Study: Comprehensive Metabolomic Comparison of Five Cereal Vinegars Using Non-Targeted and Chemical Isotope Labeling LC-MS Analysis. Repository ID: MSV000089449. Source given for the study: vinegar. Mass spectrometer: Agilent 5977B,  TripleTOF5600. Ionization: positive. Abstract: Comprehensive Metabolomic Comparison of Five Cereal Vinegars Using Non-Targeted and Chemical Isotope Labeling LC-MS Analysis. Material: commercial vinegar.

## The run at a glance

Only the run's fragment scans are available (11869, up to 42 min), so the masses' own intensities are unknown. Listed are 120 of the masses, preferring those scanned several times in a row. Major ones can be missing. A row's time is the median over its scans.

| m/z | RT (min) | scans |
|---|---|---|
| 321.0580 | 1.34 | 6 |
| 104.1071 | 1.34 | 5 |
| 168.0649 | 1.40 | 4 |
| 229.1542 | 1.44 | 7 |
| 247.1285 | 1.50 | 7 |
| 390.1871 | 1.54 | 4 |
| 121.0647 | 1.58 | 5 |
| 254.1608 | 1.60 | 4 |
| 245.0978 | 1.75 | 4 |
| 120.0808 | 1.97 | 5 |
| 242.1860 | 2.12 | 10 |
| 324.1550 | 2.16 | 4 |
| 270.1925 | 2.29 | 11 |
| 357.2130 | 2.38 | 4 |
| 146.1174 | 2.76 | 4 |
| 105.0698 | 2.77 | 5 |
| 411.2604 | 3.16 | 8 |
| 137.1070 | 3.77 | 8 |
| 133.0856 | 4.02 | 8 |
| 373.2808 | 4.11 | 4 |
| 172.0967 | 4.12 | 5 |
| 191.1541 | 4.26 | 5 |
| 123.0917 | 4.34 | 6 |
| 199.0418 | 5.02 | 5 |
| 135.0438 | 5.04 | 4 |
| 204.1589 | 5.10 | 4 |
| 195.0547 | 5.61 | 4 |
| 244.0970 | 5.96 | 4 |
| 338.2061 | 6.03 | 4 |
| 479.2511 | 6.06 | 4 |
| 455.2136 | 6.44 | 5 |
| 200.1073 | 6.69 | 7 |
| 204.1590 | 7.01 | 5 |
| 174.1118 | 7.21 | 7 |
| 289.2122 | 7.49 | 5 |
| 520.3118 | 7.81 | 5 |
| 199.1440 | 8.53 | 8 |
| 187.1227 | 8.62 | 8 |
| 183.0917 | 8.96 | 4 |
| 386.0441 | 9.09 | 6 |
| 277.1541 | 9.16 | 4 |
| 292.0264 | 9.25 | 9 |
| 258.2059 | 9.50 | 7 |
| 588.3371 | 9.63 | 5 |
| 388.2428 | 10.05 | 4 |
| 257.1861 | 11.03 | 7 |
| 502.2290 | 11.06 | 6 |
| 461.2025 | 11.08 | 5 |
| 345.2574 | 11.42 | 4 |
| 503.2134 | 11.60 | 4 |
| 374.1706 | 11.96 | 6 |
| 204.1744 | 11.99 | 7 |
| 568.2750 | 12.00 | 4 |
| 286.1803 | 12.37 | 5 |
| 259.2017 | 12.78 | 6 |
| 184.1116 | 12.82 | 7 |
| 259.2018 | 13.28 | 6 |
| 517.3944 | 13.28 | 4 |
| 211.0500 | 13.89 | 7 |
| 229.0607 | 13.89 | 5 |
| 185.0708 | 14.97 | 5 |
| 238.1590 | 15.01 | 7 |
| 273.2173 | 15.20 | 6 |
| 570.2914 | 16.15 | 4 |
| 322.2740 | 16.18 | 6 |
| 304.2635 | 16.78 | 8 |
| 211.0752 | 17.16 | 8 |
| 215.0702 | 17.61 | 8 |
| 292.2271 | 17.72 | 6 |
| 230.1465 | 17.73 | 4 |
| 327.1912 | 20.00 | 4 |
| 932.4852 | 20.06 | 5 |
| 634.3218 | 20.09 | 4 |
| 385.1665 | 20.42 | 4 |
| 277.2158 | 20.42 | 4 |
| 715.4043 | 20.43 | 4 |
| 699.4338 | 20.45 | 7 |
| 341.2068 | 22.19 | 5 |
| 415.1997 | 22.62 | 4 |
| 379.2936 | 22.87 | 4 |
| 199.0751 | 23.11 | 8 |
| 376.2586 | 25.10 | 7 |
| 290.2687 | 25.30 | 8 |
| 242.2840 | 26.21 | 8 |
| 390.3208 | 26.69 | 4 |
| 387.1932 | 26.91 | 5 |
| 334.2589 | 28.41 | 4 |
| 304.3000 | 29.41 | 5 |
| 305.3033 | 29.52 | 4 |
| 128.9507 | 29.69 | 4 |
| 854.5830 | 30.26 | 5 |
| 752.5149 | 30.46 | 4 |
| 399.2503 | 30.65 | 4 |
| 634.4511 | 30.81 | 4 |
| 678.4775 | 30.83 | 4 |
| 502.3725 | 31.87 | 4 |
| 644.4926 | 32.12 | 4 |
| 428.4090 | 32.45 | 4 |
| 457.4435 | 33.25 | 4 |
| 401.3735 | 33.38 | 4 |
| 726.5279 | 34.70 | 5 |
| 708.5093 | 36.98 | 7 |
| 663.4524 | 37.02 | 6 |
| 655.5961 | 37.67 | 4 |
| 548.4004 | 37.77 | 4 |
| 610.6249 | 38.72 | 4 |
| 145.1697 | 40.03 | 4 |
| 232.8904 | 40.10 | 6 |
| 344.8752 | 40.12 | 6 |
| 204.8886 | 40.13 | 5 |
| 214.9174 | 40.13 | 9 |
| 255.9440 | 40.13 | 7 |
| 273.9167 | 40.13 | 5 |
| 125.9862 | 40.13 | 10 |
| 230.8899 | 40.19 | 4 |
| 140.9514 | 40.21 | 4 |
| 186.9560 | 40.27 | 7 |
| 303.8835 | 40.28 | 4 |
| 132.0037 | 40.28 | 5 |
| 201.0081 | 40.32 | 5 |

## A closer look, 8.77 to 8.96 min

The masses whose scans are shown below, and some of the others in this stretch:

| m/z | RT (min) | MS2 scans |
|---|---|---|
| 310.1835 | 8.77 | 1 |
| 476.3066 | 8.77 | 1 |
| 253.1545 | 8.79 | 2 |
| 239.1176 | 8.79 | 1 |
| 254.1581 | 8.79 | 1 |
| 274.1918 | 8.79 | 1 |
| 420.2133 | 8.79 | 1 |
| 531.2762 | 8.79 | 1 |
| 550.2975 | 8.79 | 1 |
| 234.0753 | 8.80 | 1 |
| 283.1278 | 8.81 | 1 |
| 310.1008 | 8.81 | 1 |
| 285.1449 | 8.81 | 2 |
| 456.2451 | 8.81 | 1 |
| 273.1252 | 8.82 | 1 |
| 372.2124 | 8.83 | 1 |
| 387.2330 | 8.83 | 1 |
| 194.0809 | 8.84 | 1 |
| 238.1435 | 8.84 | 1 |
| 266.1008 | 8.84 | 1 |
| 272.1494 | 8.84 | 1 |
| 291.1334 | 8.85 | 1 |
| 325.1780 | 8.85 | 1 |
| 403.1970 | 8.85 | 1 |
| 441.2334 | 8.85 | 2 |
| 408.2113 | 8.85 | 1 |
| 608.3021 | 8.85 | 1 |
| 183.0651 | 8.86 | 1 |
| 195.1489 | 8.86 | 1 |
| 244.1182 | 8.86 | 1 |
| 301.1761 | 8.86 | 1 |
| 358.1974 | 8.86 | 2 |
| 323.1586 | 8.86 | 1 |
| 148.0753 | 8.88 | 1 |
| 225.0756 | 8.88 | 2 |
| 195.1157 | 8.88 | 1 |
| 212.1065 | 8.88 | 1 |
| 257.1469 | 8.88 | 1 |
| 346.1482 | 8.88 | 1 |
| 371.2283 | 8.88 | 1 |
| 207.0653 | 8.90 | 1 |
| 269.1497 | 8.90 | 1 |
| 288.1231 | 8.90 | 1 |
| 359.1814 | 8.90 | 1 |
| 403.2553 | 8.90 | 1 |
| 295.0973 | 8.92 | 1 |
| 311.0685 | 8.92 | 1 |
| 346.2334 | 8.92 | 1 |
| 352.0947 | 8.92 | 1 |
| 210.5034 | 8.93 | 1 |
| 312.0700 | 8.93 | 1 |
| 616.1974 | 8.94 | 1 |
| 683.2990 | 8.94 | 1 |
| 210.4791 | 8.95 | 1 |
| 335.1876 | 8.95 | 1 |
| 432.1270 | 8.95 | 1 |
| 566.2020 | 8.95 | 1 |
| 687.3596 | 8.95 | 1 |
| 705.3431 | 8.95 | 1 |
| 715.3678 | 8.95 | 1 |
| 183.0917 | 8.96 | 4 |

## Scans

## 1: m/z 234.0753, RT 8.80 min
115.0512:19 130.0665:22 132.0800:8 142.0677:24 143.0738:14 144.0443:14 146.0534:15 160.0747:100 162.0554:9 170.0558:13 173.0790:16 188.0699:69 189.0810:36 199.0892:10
Ion formula C12H12NO4+; adduct and structure open.
Possible structures for C12H11NO4 [M+H]+ (probability):
  2-[2-(carboxymethyl)-1H-indol-3-yl]acetic acid, O=C(O)Cc1[nH]c2ccccc2c1CC(=O)O (9%)
  Cc1cc2[nH]c(C(=O)O)c(O)c(=O)c2cc1C (6%)
  2-(2-hydroxy-1-methyl-4-oxoquinolin-3-yl)acetic acid, Cn1c(O)c(CC(=O)O)c(=O)c2ccccc21 (5%)
  other (80%)
Annotated peaks:
  130.0665 = C9H8N+
  132.0800 = C9H10N+
  144.0443 = C9H6NO+ loss of C3H6O3
  160.0747 = C10H10NO+ loss of C2H2O3
  162.0554 = C9H8NO2+ loss of C3H4O2
  188.0699 = C11H10NO2+ loss of CH2O2

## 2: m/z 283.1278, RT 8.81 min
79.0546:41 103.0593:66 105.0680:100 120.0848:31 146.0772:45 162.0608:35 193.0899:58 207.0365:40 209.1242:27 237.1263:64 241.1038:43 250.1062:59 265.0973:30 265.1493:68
Tentative composition C13H19N2O5+. This ion alone may not settle the call.

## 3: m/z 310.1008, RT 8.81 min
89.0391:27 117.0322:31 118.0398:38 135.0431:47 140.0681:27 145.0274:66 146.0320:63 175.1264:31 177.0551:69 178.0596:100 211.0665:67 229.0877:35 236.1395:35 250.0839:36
Neutral losses: C5H8O4 to 178.0596. Small ions: 89.0391 C7H5+.

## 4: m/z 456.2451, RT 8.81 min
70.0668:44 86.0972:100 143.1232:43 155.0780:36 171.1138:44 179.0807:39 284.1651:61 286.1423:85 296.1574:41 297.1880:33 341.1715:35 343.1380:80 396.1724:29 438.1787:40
Small ions: 86.0972 C5H12N+.

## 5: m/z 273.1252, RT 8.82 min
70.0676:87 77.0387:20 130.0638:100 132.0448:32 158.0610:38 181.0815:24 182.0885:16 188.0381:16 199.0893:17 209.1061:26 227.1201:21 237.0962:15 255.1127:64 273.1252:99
Tentative composition C12H21N2O3S+. A better scan would help confirm this.
Annotated peaks:
  77.0387 = C6H5+
  132.0448 = C8H6NO+
  158.0610 = C10H8NO+
  188.0381 = C7H10NO3S+ loss of C5H11N
  199.0893 = C9H15N2OS+ loss of C3H6O2
  227.1201 = C11H19N2OS+ loss of CH2O2
  273.1252 = C12H21N2O3S+ (precursor)

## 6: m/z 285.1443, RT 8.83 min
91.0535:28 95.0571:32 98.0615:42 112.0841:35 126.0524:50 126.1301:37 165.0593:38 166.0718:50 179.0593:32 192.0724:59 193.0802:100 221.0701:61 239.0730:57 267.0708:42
Unassigned.

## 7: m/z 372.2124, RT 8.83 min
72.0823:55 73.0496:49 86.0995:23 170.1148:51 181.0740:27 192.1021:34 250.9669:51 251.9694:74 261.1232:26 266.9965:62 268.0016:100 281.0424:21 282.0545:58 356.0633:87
Not annotated.

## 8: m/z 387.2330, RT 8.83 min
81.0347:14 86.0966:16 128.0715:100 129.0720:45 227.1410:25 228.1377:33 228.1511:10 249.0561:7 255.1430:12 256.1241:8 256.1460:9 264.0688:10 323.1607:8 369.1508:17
Small ions: 128.0715 C6H10NO2+, 86.0966 C5H12N+, 81.0347 C5H5O+.

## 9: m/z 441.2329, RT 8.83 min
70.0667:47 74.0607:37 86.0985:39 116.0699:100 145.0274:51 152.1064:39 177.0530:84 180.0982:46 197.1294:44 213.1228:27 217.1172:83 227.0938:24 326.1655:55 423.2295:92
Small ions: 116.0699 C5H10NO2+, 74.0607 C3H8NO+.

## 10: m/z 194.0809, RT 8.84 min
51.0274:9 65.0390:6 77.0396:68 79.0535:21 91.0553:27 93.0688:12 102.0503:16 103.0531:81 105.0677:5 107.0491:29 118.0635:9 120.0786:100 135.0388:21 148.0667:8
Level 3: related to the [M+H]+ ion of N-acetylphenylalanine, CC(=O)NC(Cc1ccccc1)C(=O)O, with -CH2 (-14.0157 Da). Ion C10H12NO3+, neutral C10H11NO3. Treat the relationship as a lead only.
Annotated peaks:
  65.0390 = C5H5+
  77.0396 = C6H5+
  79.0535 = C6H7+
  91.0553 = C7H7+
  93.0688 = C7H9+
  103.0531 = C8H7+ loss of C2H5NO3
  107.0491 = C7H7O+ loss of C3H5NO2

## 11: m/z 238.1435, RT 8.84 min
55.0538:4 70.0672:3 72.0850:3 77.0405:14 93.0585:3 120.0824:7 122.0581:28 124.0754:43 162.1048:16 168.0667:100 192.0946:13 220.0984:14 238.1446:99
Tentative composition C13H20NO3+.
Annotated peaks:
  124.0754 = C7H10NO+
  168.0667 = C8H10NO3+ loss of C5H10
  238.1446 = C13H20NO3+ (precursor)

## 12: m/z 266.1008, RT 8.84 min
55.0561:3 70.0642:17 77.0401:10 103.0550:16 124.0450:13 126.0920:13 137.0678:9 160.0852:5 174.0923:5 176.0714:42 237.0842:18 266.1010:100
Tentative composition C13H16NO5+. This ion alone may not settle the call.
Annotated peaks:
  70.0642 = C4H8N+
  103.0550 = C8H7+
  126.0920 = C7H12NO+
  174.0923 = C11H12NO+ loss of C2H4O4
  176.0714 = C10H10NO2+ loss of C3H6O3
  266.1010 = C13H16NO5+ (precursor)

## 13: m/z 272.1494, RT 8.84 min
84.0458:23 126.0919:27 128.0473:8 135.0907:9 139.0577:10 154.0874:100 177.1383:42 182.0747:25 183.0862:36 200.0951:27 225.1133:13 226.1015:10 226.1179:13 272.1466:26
Neutral losses: C6H10O4 to 126.0919. Small ions: 154.0874 C8H12NO2+.

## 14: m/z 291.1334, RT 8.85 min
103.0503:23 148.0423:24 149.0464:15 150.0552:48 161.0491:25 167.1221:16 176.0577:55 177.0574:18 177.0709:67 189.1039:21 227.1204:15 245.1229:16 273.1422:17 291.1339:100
Ion C15H19N2O4+, likely [M+H]+ of C15H18N2O4; structure open.
Annotated peaks:
  103.0503 = C3H7N2O2+
  150.0552 = C8H8NO2+
  177.0709 = C14H9+
  189.1039 = C11H13N2O+
  291.1339 = C15H19N2O4+ (precursor)

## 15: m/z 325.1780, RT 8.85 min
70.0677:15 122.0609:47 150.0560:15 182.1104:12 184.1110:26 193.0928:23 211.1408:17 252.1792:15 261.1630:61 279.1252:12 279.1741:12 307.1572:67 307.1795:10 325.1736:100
Neutral losses: CH2O2 to 279.1741, CH2O2 + H2O to 261.1630. Small ions: 122.0609 C7H8NO+.

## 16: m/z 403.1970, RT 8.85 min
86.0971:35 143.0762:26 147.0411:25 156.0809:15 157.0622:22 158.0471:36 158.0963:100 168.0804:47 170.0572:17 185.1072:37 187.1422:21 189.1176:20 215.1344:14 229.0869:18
Small ions: 158.0963 C11H12N+, 156.0809 C11H10N+, 86.0971 C5H12N+.

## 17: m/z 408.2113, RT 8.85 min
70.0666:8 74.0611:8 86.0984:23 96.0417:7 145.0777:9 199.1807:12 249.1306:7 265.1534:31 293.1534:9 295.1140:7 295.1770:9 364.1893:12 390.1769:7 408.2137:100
Tentative composition C20H30N3O6+. This spectrum alone may not be enough to confirm it.
Possible structures for C20H29N3O6 [M+H]+ (probability):
  Glu-Leu-Phe, CC(C)CC(NC(=O)C(N)CCC(=O)O)C(=O)NC(Cc1ccccc1)C(=O)O (15%)
  other (85%)
Annotated peaks:
  74.0611 = C3H8NO+
  199.1807 = C11H23N2O+
  265.1534 = C14H21N2O3+
  364.1893 = C18H26N3O5+ loss of C2H4O
  408.2137 = C20H30N3O6+ (precursor)

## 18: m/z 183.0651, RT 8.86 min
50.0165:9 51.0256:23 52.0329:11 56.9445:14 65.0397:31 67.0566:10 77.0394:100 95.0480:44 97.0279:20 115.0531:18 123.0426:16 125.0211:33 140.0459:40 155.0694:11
Ion C9H11O4+, likely [M+H]+ of C9H10O4; structure open.
Annotated peaks:
  65.0397 = C5H5+
  77.0394 = C6H5+
  95.0480 = C6H7O+ loss of C3H4O3
  97.0279 = C5H5O2+ loss of C4H6O2
  155.0694 = C8H11O3+ loss of CO

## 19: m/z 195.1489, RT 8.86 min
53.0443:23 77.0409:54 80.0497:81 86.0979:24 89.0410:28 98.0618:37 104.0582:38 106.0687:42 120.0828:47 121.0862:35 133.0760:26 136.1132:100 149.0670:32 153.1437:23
Tentative composition C11H19N2O+. Some main peaks are unassigned, so the spectrum may be mixed.

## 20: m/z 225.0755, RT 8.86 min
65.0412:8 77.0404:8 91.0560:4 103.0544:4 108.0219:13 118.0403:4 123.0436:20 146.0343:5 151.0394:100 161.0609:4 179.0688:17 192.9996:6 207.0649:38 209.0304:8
Ion C11H13O5+, likely [M+H]+ of C11H12O5; structure open. Class: Organooxygen compounds.
Possible structures for C11H12O5 [M+H]+ (probability):
  4-(4-hydroxy-3-methoxyphenyl)-4-oxobutanoic acid, COc1cc(C(=O)CCC(=O)O)ccc1O (10%)
  other (90%)
Annotated peaks:
  103.0544 = C8H7+
  123.0436 = C7H7O2+
  151.0394 = C8H7O3+ loss of C3H6O2
  161.0609 = C10H9O2+ loss of CH2O2 + H2O
  207.0649 = C11H11O4+ loss of H2O

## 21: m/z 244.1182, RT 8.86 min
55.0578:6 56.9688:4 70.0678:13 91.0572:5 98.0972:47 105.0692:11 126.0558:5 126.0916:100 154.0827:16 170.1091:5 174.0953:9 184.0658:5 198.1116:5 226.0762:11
Tentative formulas, best first: C11H18NO5+ 0.73. Top candidate: [M+H]+ of C11H17NO5. Assuming C11H18NO5+: fragment formulas: 198.1116 C10H16NO3+, 126.0916 C7H12NO+, 126.0558 C6H8NO2+, 105.0692 C8H9+, 98.0972 C6H12N+.

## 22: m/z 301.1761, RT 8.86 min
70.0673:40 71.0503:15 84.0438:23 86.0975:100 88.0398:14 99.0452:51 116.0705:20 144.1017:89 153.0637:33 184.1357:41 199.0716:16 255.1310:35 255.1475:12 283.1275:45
Tentative composition C14H25N2O5+.
Annotated peaks:
  71.0503 = C4H7O+
  84.0438 = C4H6NO+
  86.0975 = C5H12N+
  88.0398 = C3H6NO2+
  99.0452 = C5H7O2+
  116.0705 = C5H10NO2+
  144.1017 = C7H14NO2+
  199.0716 = C8H11N2O4+

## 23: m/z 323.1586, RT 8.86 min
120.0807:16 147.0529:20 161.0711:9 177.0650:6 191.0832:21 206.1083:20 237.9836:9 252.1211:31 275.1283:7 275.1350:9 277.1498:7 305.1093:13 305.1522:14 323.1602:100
Neutral losses: C8H13NO5 to 120.0807. Small ions: 120.0807 C8H10N+.

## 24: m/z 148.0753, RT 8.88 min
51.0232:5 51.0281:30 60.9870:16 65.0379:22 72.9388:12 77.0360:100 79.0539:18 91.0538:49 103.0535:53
Ion formula C9H10NO+; adduct and structure open. Some main peaks are unassigned, so the spectrum may be mixed.

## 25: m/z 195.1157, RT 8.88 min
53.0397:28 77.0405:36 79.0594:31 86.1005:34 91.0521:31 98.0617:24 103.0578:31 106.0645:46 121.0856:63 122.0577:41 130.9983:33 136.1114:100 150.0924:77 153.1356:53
Small ions: 150.0924 C9H12NO+, 53.0397 C4H5+.

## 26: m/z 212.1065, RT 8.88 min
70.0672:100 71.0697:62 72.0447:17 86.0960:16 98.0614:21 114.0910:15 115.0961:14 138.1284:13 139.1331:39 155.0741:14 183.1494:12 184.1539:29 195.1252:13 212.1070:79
Small ions: 138.1284 C9H16N+, 98.0614 C5H8NO+, 86.0960 C5H12N+, 72.0447 C3H6NO+.

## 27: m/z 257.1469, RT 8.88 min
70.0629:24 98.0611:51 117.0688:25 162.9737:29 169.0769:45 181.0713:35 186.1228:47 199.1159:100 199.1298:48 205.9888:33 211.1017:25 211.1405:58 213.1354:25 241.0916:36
Unassigned.

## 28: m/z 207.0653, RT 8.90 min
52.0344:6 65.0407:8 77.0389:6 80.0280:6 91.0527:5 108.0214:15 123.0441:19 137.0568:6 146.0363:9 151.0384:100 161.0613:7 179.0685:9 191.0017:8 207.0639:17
Comes out with scan 20, and together they fit one molecule, C11H12O5, as [M+H]+ there and [M+H-H2O]+ here. So this ion is probably C11H11O4+.
Annotated peaks:
  77.0389 = C6H5+
  123.0441 = C7H7O2+ loss of C4H4O2
  151.0384 = C8H7O3+ loss of C3H4O
  207.0639 = C11H11O4+ (precursor)

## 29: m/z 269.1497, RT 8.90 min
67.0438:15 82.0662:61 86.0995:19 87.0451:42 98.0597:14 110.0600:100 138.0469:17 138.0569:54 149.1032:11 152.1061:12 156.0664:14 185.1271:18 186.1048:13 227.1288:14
Small ions: 87.0451 C4H7O2+, 82.0662 C5H8N+.

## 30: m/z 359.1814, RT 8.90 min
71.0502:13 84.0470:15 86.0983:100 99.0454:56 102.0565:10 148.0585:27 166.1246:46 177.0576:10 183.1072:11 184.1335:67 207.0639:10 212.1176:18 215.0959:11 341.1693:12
Small ions: 99.0454 C5H7O2+, 71.0502 C4H7O+.

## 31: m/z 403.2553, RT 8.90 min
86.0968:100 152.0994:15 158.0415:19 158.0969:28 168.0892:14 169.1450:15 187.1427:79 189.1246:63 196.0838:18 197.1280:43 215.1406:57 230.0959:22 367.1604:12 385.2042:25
Small ions: 158.0969 C11H12N+, 86.0968 C5H12N+.

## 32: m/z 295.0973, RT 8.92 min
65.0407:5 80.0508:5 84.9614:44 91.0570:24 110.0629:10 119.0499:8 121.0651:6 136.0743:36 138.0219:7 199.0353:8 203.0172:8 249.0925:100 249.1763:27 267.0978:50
Tentative composition C18H15O4+. A better scan would help confirm this.

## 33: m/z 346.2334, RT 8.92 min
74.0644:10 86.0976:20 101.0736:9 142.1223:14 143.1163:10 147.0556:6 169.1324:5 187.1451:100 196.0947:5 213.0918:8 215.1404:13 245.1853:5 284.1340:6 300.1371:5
Tentatively Thr-Ile-Leu, CCC(C)C(NC(=O)C(N)C(C)O)C(=O)NC(CC(C)C)C(=O)O or a related isomer (C16H31N3O5, [M+H]+).
Possible structures for C16H31N3O5 [M+H]+ (probability):
  Thr-Ile-Leu, CCC(C)C(NC(=O)C(N)C(C)O)C(=O)NC(CC(C)C)C(=O)O (4%)
  Thr-Ile-Ile, CCC(C)C(NC(=O)C(NC(=O)C(N)C(C)O)C(C)CC)C(=O)O (4%)
  Thr-Leu-Leu, CC(C)CC(NC(=O)C(CC(C)C)NC(=O)C(N)C(C)O)C(=O)O (4%)
  Thr-Leu-Ile, CCC(C)C(NC(=O)C(CC(C)C)NC(=O)C(N)C(C)O)C(=O)O (4%)
  other (84%)
Annotated peaks:
  86.0976 = C5H12N+
  142.1223 = C8H16NO+
  147.0556 = C8H7N2O+
  169.1324 = C9H17N2O+
  187.1451 = C9H19N2O2+
  215.1404 = C10H19N2O3+
  245.1853 = C12H25N2O3+

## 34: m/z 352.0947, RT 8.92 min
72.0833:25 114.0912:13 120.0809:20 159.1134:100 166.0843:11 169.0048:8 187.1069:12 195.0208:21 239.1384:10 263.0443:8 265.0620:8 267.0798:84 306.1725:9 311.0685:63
Probably not a sample metabolite as such: iron adduct ion, FeC16H24O5+.

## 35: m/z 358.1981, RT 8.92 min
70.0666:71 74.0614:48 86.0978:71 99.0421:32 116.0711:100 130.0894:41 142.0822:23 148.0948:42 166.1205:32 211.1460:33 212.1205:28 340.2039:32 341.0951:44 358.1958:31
Tentative composition C16H28N3O6+. A better scan would help confirm this.

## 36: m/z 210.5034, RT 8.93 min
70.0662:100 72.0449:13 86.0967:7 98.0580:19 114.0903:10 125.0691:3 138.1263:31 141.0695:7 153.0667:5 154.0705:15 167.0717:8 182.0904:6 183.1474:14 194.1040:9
Unknown.

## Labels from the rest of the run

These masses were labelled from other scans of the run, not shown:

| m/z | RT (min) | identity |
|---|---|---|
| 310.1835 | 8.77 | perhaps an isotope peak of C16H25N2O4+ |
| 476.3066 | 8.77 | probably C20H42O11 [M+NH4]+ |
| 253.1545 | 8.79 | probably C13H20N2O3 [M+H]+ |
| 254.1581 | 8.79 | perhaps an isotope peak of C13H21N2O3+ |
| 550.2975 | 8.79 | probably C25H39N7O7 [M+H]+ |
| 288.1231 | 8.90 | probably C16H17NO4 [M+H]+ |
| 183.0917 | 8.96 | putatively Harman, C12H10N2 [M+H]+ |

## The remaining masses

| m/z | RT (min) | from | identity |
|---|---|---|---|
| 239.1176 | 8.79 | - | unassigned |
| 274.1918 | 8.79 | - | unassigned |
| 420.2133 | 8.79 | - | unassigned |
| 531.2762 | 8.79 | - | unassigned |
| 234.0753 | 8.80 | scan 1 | C12H12NO4+ |
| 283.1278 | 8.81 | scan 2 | tentatively C13H19N2O5+ |
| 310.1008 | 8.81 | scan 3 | unassigned |
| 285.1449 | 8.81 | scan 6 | unassigned |
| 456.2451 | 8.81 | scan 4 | unassigned |
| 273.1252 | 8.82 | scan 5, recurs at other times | tentatively C12H21N2O3S+ (perhaps background, or a peak's tail) |
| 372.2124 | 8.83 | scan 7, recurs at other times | unassigned (perhaps background, or a peak's tail) |
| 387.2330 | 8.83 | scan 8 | unassigned |
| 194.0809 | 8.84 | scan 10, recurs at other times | probably C10H11NO3 [M+H]+ (perhaps background, or a peak's tail) |
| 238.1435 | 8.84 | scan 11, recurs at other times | tentatively C13H20NO3+ (perhaps background, or a peak's tail) |
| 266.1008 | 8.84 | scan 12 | tentatively C13H16NO5+ |
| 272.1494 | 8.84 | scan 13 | unassigned |
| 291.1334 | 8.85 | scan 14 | probably C15H18N2O4 [M+H]+ |
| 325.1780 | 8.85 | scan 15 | unassigned |
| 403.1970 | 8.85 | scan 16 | unassigned |
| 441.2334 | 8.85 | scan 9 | unassigned |
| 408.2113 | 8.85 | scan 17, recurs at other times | tentatively C20H30N3O6+ (perhaps background, or a peak's tail) |
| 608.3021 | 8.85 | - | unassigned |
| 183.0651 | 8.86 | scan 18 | probably C9H10O4 [M+H]+ |
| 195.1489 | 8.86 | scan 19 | tentatively C11H19N2O+ (the spectrum may be mixed) |
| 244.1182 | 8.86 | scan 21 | unassigned |
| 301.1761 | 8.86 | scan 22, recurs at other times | tentatively C14H25N2O5+ (perhaps background, or a peak's tail) |
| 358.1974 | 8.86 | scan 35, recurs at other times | tentatively C16H28N3O6+ (perhaps background, or a peak's tail) |
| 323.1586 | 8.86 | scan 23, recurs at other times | unassigned (perhaps background, or a peak's tail) |
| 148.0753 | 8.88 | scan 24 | probably C9H10NO+ (the spectrum may be mixed) |
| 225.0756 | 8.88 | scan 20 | probably C11H12O5 [M+H]+ |
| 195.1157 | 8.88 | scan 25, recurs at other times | unassigned (perhaps background, or a peak's tail) |
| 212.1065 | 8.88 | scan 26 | unassigned |
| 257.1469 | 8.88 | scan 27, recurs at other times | unassigned (perhaps background, or a peak's tail) |
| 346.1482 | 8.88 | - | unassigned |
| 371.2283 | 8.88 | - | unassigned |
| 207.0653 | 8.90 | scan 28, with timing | probably [M+H-H2O]+ of the molecule that gives 225.0756 (C11H12O5) |
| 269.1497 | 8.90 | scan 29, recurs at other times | unassigned (perhaps background, or a peak's tail) |
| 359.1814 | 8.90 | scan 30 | unassigned |
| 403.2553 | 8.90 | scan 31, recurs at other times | unassigned (perhaps background, or a peak's tail) |
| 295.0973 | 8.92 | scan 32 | tentatively C18H15O4+ |
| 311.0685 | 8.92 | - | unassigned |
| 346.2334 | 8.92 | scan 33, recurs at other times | tentatively Thr-Ile-Leu or an isomer, C16H31N3O5 [M+H]+ (perhaps background, or a peak's tail) |
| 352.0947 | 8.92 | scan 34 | probably an iron adduct ion |
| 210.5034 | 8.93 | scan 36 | unassigned |
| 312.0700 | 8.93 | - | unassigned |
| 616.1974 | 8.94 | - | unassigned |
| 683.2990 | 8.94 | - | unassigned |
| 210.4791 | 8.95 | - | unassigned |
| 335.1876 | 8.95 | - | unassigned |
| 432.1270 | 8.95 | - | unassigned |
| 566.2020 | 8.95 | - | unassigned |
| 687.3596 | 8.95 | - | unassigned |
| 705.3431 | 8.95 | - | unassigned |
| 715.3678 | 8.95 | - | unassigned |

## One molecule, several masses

- At 8.88 min, 2 masses probably come from one molecule, C11H12O5: 225.0756 [M+H]+ and 207.0653 [M+H-H2O]+.